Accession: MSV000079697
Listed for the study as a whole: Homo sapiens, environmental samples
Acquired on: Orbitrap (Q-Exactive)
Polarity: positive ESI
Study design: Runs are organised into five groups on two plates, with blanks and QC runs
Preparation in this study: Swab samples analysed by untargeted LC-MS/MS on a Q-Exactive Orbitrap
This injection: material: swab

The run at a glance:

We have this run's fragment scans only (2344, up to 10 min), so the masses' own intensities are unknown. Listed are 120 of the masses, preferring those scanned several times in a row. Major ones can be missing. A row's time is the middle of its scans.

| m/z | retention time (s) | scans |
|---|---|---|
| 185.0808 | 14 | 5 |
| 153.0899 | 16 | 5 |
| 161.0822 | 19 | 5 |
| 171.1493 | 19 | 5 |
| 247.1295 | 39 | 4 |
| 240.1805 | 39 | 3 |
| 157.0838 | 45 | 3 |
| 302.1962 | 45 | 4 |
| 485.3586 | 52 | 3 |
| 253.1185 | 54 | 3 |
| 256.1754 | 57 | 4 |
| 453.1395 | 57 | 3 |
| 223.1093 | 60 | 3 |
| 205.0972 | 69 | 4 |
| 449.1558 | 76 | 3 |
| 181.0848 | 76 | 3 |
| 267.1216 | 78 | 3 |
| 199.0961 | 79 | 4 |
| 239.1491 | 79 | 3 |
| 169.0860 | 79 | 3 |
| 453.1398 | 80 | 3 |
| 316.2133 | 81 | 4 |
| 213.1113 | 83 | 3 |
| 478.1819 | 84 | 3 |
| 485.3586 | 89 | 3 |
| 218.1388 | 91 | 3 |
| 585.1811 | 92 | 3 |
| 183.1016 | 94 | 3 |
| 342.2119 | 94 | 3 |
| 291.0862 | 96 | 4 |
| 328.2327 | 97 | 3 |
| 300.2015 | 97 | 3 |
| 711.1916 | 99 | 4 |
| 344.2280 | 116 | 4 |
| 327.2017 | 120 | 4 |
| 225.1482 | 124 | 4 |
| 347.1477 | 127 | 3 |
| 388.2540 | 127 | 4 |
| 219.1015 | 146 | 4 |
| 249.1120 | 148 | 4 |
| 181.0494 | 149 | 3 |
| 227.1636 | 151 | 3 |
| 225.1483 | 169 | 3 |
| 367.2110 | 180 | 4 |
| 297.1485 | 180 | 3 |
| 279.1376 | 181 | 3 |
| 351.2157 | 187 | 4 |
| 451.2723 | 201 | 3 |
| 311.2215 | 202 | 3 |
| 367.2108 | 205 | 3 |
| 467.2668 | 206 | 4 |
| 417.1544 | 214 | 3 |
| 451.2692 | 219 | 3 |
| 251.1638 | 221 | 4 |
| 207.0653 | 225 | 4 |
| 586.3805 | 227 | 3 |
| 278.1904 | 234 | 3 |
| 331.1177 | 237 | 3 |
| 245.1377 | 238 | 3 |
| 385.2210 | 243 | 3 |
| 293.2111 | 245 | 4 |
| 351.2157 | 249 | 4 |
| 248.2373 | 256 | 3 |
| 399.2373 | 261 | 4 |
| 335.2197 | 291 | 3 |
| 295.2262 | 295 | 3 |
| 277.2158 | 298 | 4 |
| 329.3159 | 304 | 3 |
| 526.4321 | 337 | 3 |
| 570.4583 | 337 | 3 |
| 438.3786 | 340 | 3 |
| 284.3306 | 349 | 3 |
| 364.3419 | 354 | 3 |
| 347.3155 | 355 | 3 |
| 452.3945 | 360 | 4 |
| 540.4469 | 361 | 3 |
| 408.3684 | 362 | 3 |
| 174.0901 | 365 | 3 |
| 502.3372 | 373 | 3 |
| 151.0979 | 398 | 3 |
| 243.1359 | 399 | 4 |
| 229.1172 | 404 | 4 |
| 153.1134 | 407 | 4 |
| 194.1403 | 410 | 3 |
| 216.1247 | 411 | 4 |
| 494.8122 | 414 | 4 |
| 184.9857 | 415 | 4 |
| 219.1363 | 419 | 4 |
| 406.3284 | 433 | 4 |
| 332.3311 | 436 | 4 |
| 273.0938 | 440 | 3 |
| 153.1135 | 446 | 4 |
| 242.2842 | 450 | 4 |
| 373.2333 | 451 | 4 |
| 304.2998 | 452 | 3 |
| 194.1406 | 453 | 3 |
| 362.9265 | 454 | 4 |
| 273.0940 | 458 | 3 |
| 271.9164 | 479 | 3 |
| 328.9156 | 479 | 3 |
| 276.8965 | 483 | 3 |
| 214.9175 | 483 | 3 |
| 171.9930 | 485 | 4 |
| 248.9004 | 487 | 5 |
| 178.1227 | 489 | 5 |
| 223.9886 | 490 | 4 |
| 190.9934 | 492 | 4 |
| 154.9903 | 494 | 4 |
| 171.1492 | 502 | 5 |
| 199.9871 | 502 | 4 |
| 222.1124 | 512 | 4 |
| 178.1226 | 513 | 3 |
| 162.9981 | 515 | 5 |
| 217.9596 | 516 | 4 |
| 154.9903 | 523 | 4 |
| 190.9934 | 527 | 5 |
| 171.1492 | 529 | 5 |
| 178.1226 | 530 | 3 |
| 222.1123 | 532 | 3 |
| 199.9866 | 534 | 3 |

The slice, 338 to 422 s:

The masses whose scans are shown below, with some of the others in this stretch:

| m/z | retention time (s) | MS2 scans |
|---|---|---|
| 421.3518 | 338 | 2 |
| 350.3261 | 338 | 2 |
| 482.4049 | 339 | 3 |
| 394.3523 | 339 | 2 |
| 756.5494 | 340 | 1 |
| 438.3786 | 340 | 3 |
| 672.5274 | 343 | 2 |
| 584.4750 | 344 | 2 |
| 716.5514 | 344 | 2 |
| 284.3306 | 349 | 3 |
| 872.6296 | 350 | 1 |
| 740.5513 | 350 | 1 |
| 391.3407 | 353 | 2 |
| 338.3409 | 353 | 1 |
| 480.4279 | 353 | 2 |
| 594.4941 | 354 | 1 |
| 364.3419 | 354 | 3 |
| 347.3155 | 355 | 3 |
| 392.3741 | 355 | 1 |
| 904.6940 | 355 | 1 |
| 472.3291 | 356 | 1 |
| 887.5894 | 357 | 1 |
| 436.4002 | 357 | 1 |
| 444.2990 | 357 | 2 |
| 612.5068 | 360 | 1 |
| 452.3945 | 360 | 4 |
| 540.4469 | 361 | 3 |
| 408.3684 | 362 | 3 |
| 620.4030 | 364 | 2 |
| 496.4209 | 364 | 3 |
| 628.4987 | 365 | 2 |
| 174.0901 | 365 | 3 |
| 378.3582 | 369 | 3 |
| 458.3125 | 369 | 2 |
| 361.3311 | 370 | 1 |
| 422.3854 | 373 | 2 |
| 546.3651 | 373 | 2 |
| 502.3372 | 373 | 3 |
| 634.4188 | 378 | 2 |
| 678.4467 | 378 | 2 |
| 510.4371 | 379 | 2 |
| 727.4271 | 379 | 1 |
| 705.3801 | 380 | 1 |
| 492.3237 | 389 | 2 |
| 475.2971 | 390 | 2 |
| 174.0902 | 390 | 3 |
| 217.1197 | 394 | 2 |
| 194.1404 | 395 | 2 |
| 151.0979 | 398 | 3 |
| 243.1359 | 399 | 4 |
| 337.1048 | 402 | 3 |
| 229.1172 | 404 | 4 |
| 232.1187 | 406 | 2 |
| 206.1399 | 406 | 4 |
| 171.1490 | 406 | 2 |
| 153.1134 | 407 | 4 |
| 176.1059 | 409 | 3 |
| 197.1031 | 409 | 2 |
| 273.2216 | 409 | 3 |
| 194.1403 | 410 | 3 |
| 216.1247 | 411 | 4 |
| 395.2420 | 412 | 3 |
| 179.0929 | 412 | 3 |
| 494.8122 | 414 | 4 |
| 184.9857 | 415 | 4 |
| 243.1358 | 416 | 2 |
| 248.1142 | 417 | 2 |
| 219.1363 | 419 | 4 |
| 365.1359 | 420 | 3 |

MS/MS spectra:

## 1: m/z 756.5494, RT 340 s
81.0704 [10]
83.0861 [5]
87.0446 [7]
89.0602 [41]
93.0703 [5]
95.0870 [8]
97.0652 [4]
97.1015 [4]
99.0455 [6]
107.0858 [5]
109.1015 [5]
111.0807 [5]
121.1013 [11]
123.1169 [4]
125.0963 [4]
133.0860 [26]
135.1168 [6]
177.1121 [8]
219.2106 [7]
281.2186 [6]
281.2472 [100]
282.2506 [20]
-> Ion C38H78NO13+, likely [M+NH4]+ of C38H74O13; structure open. Estimated probability 0.92.
Candidates for C38H74O13 [M+NH4]+, with the chance of each:
10% CCCCCCC=CCCCCCCCC(=O)OCCOCCOCCOCCOCCOCCOCCOCCOCCOCCOCCO (in silico)
3% CCCCCCC(O)CC=CCCCCCCCC(=O)OCCOCCOCCOCCOCCOCCOCCOCCOCCOCCO (in silico)
87% none of these
Peak assignments:
281.2472 C18H33O2+
219.2106 C16H27+
177.1121 C8H17O4+
135.1168 C10H15+
133.0860 C6H13O3+
123.1169 C9H15+
121.1013 C9H13+
111.0807 C7H11O+
109.1015 C8H13+
107.0858 C8H11+
97.1015 C7H13+
93.0703 C7H9+
89.0602 C4H9O2+
87.0446 C4H7O2+
83.0861 C6H11+
81.0704 C6H9+

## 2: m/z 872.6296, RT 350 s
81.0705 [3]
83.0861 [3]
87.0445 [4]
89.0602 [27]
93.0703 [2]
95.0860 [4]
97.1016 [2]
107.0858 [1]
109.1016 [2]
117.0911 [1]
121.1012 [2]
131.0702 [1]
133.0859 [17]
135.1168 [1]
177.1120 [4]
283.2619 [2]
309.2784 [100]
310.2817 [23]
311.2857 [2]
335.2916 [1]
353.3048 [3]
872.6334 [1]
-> Ion C44H90NO15+, likely [M+NH4]+ of C44H86O15; structure open. Estimated probability 0.92.
Candidates for C44H86O15 [M+NH4]+, with the chance of each:
20% CCCCCCCCC=CCCCCCCCC(=O)OCCOCCOCCOCCOCCOCCOCCOCCOCCOCCOCCOCCOCCO (in silico)
80% none of these
Peak assignments:
872.6334 precursor
309.2784 C20H37O2+
177.1120 C8H17O4+
133.0859 C6H13O3+
89.0602 C4H9O2+

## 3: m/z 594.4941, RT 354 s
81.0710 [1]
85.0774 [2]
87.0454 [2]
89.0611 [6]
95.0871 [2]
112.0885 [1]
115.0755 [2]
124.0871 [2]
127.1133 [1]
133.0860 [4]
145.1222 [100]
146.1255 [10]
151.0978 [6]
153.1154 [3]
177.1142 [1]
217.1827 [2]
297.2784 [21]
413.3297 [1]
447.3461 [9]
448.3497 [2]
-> Ion formula probably C32H68NO8+. Another ion of the same compound would help confirm this. Estimated probability 0.78.
Peak assignments:
297.2784 C19H37O2+
145.1222 C8H17O2+

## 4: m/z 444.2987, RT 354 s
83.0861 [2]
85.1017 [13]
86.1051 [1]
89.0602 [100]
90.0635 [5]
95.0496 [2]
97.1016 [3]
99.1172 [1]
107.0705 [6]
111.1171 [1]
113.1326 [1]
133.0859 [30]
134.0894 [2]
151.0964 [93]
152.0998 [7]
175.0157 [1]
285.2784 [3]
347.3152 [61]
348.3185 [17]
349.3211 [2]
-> Likely 2-[2-(2-tetradecoxyethoxy)ethoxy]ethyl hydrogen sulfate, CCCCCCCCCCCCCCOCCOCCOCCOS(=O)(=O)O or a close isomer (C20H42O7S, [M+NH4]+). Estimated probability 0.72.
Peak assignments:
347.3152 C20H43O4+ loss of H3NO3S
151.0964 C6H15O4+
133.0859 C6H13O3+
107.0705 C4H11O3+
89.0602 C4H9O2+
85.1017 C6H13+

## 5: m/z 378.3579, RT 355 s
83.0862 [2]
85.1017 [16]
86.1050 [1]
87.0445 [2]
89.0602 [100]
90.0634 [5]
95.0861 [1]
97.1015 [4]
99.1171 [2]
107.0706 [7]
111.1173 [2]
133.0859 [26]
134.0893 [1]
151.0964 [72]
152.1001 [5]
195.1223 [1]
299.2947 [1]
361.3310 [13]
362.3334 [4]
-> [M+NH4]+ of C21H44O4; a weak lead is 2-[2-(2-pentadecoxyethoxy)ethoxy]ethanol, CCCCCCCCCCCCCCCOCCOCCOCCO or something close to it. Estimated probability 0.66. Likely class: Organooxygen compounds.
Peak assignments:
361.3310 C21H45O4+ loss of NH3
151.0964 C6H15O4+
107.0706 C4H11O3+
85.1017 C6H13+

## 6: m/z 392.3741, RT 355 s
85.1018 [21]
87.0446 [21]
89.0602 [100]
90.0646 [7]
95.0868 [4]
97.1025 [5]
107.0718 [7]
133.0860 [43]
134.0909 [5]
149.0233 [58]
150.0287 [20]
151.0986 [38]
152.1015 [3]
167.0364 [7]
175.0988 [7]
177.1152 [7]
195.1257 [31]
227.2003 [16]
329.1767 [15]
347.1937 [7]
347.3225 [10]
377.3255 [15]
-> Ion formula probably C22H50NO4+.

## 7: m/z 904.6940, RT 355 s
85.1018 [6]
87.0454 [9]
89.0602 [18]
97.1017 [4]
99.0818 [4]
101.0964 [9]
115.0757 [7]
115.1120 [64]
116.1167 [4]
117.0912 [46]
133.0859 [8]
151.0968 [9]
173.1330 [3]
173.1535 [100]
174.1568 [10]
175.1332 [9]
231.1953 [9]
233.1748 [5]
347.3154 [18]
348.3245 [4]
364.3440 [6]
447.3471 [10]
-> Ion formula probably C46H98NO15+. Estimated probability 0.66.
Candidates for C46H94O15 [M+NH4]+, with the chance of each:
43% CCCCOCC(C)OCC(C)OCC(C)OCC(C)OCC(C)OCC(C)OCC(C)OCC(C)OCC(C)OCC(C)OCC(C)OCC(C)OCC(C)OCC(C)O
9% CCCCOC(C)COC(C)COC(C)COC(C)COC(C)COC(C)COC(C)COC(C)COC(C)COC(C)COC(C)COC(C)COC(C)COC(C)CO
48% none of these
Peak assignments:
447.3471 C28H47O4+
347.3154 C20H43O4+
233.1748 C12H25O4+
231.1953 C13H27O3+
175.1332 C9H19O3+
173.1535 C10H21O2+
151.0968 C6H15O4+
133.0859 C6H13O3+
117.0912 C6H13O2+
115.1120 C7H15O+
115.0757 C6H11O2+
101.0964 C6H13O+
97.1017 C7H13+
89.0602 C4H9O2+
85.1018 C6H13+

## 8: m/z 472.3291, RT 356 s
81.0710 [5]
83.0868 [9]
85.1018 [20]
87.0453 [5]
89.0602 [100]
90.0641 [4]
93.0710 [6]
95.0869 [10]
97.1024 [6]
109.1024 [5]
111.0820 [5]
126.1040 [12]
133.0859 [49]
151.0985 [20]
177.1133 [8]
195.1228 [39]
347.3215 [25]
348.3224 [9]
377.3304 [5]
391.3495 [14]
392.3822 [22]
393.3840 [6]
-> Low-mass fragments fit 133.0859 C6H13O3+, 89.0602 C4H9O2+, 85.1018 C6H13+.

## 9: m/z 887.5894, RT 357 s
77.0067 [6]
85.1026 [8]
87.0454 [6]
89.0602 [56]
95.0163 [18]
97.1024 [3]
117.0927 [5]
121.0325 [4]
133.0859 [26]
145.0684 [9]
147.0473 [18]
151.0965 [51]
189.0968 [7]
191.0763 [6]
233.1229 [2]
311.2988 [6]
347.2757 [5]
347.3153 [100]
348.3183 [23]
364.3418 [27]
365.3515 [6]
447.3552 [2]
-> Low-mass fragments fit 133.0859 C6H13O3+, 89.0602 C4H9O2+.

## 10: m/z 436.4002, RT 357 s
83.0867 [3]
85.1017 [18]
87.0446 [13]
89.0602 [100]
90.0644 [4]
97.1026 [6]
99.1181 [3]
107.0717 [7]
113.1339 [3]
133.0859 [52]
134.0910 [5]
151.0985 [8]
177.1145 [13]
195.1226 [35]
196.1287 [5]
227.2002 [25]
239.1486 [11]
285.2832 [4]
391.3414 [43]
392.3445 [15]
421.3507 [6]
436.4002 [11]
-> [M+NH4]+ of C24H50O5; a weak lead is 2-[2-[2-(2-hexadecoxyethoxy)ethoxy]ethoxy]ethanol, CCCCCCCCCCCCCCCCOCCOCCOCCOCCO or something close to it. Estimated probability 0.50.
Peak assignments:
436.4002 precursor
391.3414 C22H47O5+ loss of C2H7N
227.2002 C14H27O2+
195.1226 C8H19O5+
87.0446 C4H7O2+
85.1017 C6H13+

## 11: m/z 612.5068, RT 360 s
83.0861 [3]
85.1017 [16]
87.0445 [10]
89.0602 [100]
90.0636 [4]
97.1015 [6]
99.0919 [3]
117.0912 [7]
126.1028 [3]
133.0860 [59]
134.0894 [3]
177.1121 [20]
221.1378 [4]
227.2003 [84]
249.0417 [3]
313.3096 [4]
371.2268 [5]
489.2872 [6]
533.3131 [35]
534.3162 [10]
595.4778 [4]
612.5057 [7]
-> Ion C32H70NO9+, likely [M+NH4]+ of C32H66O9; structure open. Estimated probability 0.97.
Candidates for C32H66O9 [M+NH4]+, with the chance of each:
43% CCCCCCCCCCCCCCCCOCCOCCOCCOCCOCCOCCOCCOCCO
57% none of these
Peak assignments:
612.5057 precursor
595.4778 C32H67O9+ loss of NH3
371.2268 C16H35O9+
227.2003 C14H27O2+
117.0912 C6H13O2+
97.1015 C7H13+
87.0445 C4H7O2+
85.1017 C6H13+

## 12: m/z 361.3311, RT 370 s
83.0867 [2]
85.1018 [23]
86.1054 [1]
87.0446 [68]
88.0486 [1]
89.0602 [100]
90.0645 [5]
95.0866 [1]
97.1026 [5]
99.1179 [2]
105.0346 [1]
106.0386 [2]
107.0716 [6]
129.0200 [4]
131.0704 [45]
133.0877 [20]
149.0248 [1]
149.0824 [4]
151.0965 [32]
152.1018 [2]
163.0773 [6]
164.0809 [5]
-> This mass peaks at the same time as that of scan 5, and together they fit one molecule, C21H44O4, as [M+NH4]+ there and [M+H]+ here. [M+H]+ of C21H44O4; a weak lead is 2-[2-(2-pentadecoxyethoxy)ethoxy]ethanol, CCCCCCCCCCCCCCCOCCOCCOCCO or something close to it. Estimated probability 0.54. Likely class: Organooxygen compounds.
Peak assignments:
151.0965 C6H15O4+
131.0704 C6H11O3+
87.0446 C4H7O2+
85.1018 C6H13+

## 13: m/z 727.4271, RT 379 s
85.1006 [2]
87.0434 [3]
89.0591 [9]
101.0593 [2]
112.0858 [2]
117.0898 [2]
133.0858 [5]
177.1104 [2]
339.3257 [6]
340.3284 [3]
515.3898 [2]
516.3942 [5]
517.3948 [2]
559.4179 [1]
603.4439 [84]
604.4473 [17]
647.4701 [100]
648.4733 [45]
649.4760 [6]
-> Mass differences fit SO3 to 647.4701. Low-mass fragments fit 89.0591 C4H9O2+.

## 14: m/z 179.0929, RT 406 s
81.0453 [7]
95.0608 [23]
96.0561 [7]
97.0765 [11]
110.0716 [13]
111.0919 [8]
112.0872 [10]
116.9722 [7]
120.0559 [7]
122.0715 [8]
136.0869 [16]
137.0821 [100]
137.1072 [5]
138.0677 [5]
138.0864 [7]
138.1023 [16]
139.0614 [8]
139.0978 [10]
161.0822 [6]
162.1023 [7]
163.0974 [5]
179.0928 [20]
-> Ion C8H11N4O+, likely [M+H]+ of C8H10N4O; structure open. Estimated probability 0.84.
Peak assignments:
179.0928 precursor
161.0822 C8H9N4+ loss of H2O
139.0614 C5H7N4O+ loss of C3H4
137.0821 C6H9N4+ loss of C2H2O
136.0869 C7H10N3+ loss of HNCO
122.0715 C6H8N3+ loss of C2H3NO
120.0559 C6H6N3+ loss of C2H5NO
112.0872 C5H10N3+ loss of C3HNO
111.0919 C6H11N2+ loss of C2N2O
110.0716 C5H8N3+ loss of C3H3NO
97.0765 C5H9N2+ loss of C3H2N2O
96.0561 C4H6N3+ loss of C4H5NO
95.0608 C5H7N2+ loss of C3H4N2O
81.0453 C4H5N2+ loss of C4H6N2O

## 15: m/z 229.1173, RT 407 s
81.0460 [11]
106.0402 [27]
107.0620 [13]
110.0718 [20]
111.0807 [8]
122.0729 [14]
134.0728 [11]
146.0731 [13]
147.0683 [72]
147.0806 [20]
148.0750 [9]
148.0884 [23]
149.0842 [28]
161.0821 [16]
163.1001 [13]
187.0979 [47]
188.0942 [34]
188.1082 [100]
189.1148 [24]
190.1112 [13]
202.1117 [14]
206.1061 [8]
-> Low-mass fragments fit 161.0821 C8H9N4+, 111.0807 C7H11O+, 106.0402 C5H4N3+.

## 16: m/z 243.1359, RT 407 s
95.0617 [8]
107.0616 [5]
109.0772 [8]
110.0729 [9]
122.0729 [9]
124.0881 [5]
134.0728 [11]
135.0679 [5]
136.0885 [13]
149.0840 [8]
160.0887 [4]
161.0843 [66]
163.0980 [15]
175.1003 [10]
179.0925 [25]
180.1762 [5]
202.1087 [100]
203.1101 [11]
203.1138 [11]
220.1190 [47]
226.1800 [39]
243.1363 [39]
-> The ion is C12H15N6+. Another ion of the same compound would help confirm this. Much of the strong signal is not assigned to this ion.

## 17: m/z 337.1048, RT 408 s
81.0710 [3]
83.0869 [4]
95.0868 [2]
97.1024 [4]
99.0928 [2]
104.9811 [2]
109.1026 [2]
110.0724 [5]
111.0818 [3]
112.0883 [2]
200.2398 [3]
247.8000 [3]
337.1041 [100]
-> Ion formula probably C18H18NaO5+. This scan alone may not settle the call.

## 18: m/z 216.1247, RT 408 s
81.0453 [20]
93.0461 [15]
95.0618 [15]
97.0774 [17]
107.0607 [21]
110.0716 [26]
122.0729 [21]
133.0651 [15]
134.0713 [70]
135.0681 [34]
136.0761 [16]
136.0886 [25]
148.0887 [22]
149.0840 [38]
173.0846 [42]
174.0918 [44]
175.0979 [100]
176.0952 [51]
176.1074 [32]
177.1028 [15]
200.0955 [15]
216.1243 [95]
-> Ion formula probably C11H14N5+. This spectrum alone may not be enough to confirm it. Much of the strong signal is not assigned to this ion.

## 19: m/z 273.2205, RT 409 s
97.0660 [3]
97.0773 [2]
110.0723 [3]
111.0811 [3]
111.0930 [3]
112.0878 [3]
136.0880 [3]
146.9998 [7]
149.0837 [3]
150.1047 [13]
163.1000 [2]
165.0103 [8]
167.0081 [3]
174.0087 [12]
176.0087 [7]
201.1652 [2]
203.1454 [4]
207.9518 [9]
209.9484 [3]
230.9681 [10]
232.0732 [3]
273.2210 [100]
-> Ion formula probably C19H29O+. This scan alone may not settle the call.

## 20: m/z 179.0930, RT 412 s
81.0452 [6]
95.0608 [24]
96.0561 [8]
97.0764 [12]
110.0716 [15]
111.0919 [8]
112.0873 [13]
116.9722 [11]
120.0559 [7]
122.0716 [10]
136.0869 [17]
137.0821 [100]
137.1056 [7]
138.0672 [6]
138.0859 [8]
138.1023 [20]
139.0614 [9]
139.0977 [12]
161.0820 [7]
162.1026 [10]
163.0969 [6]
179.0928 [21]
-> Ion C8H11N4O+, likely [M+H]+ of C8H10N4O; structure open. Estimated probability 0.83.
Peak assignments:
179.0928 precursor
161.0820 C8H9N4+ loss of H2O
139.0614 C5H7N4O+ loss of C3H4
138.0672 C6H8N3O+ loss of C2H3N
137.0821 C6H9N4+ loss of C2H2O
136.0869 C7H10N3+ loss of HNCO
122.0716 C6H8N3+ loss of C2H3NO
120.0559 C6H6N3+ loss of C2H5NO
112.0873 C5H10N3+ loss of C3HNO
111.0919 C6H11N2+ loss of C2N2O
110.0716 C5H8N3+ loss of C3H3NO
97.0764 C5H9N2+ loss of C3H2N2O
96.0561 C4H6N3+ loss of C4H5NO
95.0608 C5H7N2+ loss of C3H4N2O
81.0452 C4H5N2+ loss of C4H6N2O

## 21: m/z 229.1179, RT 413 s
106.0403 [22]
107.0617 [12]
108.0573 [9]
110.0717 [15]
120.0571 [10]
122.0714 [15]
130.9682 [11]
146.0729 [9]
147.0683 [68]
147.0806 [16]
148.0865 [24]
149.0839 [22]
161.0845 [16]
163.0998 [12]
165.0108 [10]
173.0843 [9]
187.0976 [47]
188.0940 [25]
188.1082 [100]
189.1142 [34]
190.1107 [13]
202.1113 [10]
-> Low-mass fragments fit 148.0865 C8H10N3+, 122.0714 C6H8N3+.

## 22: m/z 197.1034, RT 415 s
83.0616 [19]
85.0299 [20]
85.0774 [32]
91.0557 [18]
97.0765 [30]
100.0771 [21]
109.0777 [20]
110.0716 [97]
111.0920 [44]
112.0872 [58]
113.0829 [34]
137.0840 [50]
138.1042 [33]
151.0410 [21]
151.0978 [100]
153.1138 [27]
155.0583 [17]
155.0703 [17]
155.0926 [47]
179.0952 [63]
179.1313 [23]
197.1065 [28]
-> Ion C8H13N4O2+, likely [M+H]+ of C8H12N4O2; structure open.

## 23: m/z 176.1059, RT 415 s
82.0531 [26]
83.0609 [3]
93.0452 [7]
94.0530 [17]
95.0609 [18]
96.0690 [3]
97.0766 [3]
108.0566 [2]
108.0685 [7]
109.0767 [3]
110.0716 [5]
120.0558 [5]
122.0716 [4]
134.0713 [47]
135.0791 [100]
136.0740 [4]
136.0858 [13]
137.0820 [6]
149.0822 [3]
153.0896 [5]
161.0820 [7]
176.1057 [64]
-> Low-mass fragments fit 161.0820 C8H9N4+, 137.0820 C6H9N4+, 134.0713 C7H8N3+.

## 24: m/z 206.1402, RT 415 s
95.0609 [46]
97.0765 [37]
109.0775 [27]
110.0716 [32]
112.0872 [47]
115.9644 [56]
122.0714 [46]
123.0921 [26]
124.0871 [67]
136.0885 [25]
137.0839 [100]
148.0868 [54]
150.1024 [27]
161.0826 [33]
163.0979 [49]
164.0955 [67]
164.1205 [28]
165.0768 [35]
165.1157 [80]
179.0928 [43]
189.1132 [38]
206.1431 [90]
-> Mass differences fit NH3 to 189.1132, C2H7N to 161.0826. Low-mass fragments fit 163.0979 C8H11N4+, 150.1024 C8H12N3+, 148.0868 C8H10N3+, 124.0871 C6H10N3+, 123.0921 C7H11N2+, 122.0714 C6H8N3+, 112.0872 C5H10N3+, 97.0765 C5H9N2+, 95.0609 C5H7N2+.

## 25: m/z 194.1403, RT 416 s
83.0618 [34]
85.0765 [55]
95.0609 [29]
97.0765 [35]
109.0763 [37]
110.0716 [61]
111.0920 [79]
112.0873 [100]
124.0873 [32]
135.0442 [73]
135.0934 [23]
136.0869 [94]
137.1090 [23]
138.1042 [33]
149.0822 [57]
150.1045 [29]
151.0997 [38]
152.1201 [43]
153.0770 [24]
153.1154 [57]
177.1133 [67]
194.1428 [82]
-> Mass differences fit NH3 to 177.1133, C2H7N to 149.0822. Tentative formulas, best first: C9H16N5+ 0.65. The first would be C9H15N5 as [M+H]+. Assuming C9H16N5+: assigned ions: 149.0822 C7H9N4+, 136.0869 C7H10N3+, 124.0873 C6H10N3+, 112.0873 C5H10N3+, 111.0920 C6H11N2+, 110.0716 C5H8N3+, 109.0763 C6H9N2+, 97.0765 C5H9N2+, 95.0609 C5H7N2+, 85.0765 C4H9N2+.

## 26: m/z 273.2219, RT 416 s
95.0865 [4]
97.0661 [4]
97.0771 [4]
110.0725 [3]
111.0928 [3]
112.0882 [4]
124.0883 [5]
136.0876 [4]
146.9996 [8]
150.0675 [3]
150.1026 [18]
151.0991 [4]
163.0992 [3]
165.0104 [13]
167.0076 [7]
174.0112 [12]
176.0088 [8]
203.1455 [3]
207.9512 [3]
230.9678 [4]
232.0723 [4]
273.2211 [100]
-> Ion formula probably C19H29O+. This scan alone may not settle the call.

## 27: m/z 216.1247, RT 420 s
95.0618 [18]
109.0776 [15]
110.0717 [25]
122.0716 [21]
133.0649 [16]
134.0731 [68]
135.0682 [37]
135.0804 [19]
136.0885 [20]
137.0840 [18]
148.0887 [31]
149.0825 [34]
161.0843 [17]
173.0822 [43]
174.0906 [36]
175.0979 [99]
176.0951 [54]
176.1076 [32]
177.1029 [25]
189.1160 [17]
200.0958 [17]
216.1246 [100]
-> The ion is C11H14N5+. This scan alone may not settle the call. Much of the strong signal is not assigned to this ion.

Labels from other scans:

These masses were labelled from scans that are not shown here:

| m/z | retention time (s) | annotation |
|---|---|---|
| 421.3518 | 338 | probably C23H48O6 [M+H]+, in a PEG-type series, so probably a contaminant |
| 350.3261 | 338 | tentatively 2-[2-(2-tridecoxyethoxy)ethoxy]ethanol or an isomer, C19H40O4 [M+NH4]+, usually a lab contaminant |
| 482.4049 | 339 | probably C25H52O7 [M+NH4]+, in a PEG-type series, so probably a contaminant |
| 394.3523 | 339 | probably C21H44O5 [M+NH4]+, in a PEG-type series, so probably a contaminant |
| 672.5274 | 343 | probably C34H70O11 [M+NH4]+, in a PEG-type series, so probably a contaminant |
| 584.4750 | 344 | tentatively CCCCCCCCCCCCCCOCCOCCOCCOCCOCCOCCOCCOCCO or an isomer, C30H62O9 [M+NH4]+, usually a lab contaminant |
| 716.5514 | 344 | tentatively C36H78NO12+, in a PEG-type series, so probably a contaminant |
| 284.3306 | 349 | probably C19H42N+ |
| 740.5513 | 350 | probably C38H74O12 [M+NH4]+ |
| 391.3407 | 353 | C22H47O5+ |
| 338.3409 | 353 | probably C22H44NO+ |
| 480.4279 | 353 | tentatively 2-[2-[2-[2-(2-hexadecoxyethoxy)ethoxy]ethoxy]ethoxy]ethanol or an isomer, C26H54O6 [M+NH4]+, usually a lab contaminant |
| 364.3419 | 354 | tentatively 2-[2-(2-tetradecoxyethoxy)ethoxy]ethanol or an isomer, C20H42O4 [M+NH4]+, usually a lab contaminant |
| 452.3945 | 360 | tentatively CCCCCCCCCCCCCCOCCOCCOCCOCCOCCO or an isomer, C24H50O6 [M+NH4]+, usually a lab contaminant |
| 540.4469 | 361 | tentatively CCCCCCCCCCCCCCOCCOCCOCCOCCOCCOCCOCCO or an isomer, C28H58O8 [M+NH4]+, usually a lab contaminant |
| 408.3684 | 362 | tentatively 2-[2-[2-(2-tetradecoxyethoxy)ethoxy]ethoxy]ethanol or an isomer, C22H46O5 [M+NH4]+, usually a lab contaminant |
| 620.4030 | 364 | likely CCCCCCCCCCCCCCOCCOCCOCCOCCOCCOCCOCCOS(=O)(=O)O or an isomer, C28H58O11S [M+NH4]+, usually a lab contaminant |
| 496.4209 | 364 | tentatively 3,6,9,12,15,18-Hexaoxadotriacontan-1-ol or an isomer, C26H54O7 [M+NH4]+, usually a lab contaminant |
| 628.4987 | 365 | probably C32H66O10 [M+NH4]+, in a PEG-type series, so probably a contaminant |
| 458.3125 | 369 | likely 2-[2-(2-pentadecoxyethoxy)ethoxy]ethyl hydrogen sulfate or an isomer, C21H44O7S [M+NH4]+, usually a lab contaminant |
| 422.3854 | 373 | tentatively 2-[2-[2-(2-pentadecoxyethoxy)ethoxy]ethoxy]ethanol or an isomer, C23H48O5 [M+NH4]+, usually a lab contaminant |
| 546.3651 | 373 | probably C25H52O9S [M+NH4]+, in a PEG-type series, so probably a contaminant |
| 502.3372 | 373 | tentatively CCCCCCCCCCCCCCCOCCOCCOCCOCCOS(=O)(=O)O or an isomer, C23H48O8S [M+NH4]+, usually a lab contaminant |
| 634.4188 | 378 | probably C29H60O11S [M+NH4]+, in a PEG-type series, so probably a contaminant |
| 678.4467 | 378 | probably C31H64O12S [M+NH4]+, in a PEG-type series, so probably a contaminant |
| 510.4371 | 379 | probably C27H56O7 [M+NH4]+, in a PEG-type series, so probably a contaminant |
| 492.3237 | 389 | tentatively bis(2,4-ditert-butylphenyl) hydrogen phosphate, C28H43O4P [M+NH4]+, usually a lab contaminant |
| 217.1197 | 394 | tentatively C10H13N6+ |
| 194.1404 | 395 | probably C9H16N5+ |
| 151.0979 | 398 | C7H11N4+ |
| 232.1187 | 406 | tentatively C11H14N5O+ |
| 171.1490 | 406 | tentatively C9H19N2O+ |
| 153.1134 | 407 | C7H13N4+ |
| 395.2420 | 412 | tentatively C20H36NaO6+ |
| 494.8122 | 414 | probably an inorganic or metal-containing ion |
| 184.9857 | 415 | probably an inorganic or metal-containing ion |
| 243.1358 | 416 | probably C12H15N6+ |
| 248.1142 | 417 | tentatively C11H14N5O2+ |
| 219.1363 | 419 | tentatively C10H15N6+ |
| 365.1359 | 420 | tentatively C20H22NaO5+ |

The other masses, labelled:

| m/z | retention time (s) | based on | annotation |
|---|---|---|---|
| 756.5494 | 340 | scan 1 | probably C38H74O13 [M+NH4]+ |
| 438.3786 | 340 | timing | probably [M+NH4]+ of the molecule that gives 421.3518 (C23H48O6), in a PEG-type series, so probably a contaminant |
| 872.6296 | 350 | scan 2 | probably C44H86O15 [M+NH4]+ |
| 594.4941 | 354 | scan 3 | tentatively C32H68NO8+ |
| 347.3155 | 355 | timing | probably [M+H]+ of the molecule that gives 364.3419 (tentatively 2-[2-(2-tetradecoxyethoxy)ethoxy]ethanol or an isomer), usually a lab contaminant |
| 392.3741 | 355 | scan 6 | tentatively C22H50NO4+ |
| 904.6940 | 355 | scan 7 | tentatively C46H98NO15+ |
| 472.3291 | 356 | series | probably an ethoxylated polymer, one of a series with steps of C2H4O |
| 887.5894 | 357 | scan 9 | unknown |
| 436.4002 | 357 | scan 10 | tentatively 2-[2-[2-(2-hexadecoxyethoxy)ethoxy]ethoxy]ethanol or an isomer, C24H50O5 [M+NH4]+, usually a lab contaminant |
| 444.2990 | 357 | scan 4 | likely 2-[2-(2-tetradecoxyethoxy)ethoxy]ethyl hydrogen sulfate or an isomer, C20H42O7S [M+NH4]+, usually a lab contaminant |
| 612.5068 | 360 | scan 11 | probably C32H66O9 [M+NH4]+ |
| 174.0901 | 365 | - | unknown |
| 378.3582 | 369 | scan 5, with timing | probably [M+NH4]+ of the molecule that gives 361.3311 (tentatively 2-[2-(2-pentadecoxyethoxy)ethoxy]ethanol or an isomer), usually a lab contaminant |
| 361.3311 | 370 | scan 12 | tentatively 2-[2-(2-pentadecoxyethoxy)ethoxy]ethanol or an isomer, C21H44O4 [M+H]+, usually a lab contaminant |
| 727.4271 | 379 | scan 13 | unknown |
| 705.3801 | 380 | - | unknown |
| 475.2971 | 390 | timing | probably [M+H]+ of the molecule that gives 492.3237 (C28H43O4P), usually a lab contaminant |
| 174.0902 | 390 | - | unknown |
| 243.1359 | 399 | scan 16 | probably C12H15N6+ (the spectrum may be mixed) |
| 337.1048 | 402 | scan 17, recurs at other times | tentatively C18H18NaO5+ (perhaps background, or a peak's tail) |
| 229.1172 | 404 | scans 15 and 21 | unknown |
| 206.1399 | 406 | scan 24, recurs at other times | unknown (perhaps background, or a peak's tail) |
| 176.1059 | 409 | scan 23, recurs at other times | unknown (perhaps background, or a peak's tail) |
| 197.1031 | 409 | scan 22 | probably C8H12N4O2 [M+H]+ |
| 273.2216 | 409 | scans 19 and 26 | tentatively C19H29O+ |
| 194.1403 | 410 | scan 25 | unknown |
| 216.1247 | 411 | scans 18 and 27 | tentatively C11H14N5+ (the spectrum may be mixed) |
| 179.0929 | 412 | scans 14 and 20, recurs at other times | probably C8H10N4O [M+H]+ (perhaps background, or a peak's tail) |

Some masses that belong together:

- At 338 s, 2 masses probably come from one molecule, C23H48O6, in a PEG-type series, so probably a contaminant: 421.3518 [M+H]+ and 438.3786 [M+NH4]+.
- At 354 s, 2 masses probably come from one molecule, tentatively 2-[2-(2-tetradecoxyethoxy)ethoxy]ethanol or an isomer (C20H42O4), usually a lab contaminant: 364.3419 [M+NH4]+ and 347.3155 [M+H]+.
- At 370 s, 2 masses probably come from one molecule, tentatively 2-[2-(2-pentadecoxyethoxy)ethoxy]ethanol or an isomer (C21H44O4), usually a lab contaminant: 361.3311 [M+H]+ and 378.3582 [M+NH4]+.
- At 389 s, 2 masses probably come from one molecule, tentatively bis(2,4-ditert-butylphenyl) hydrogen phosphate (C28H43O4P), usually a lab contaminant: 492.3237 [M+NH4]+ and 475.2971 [M+H]+.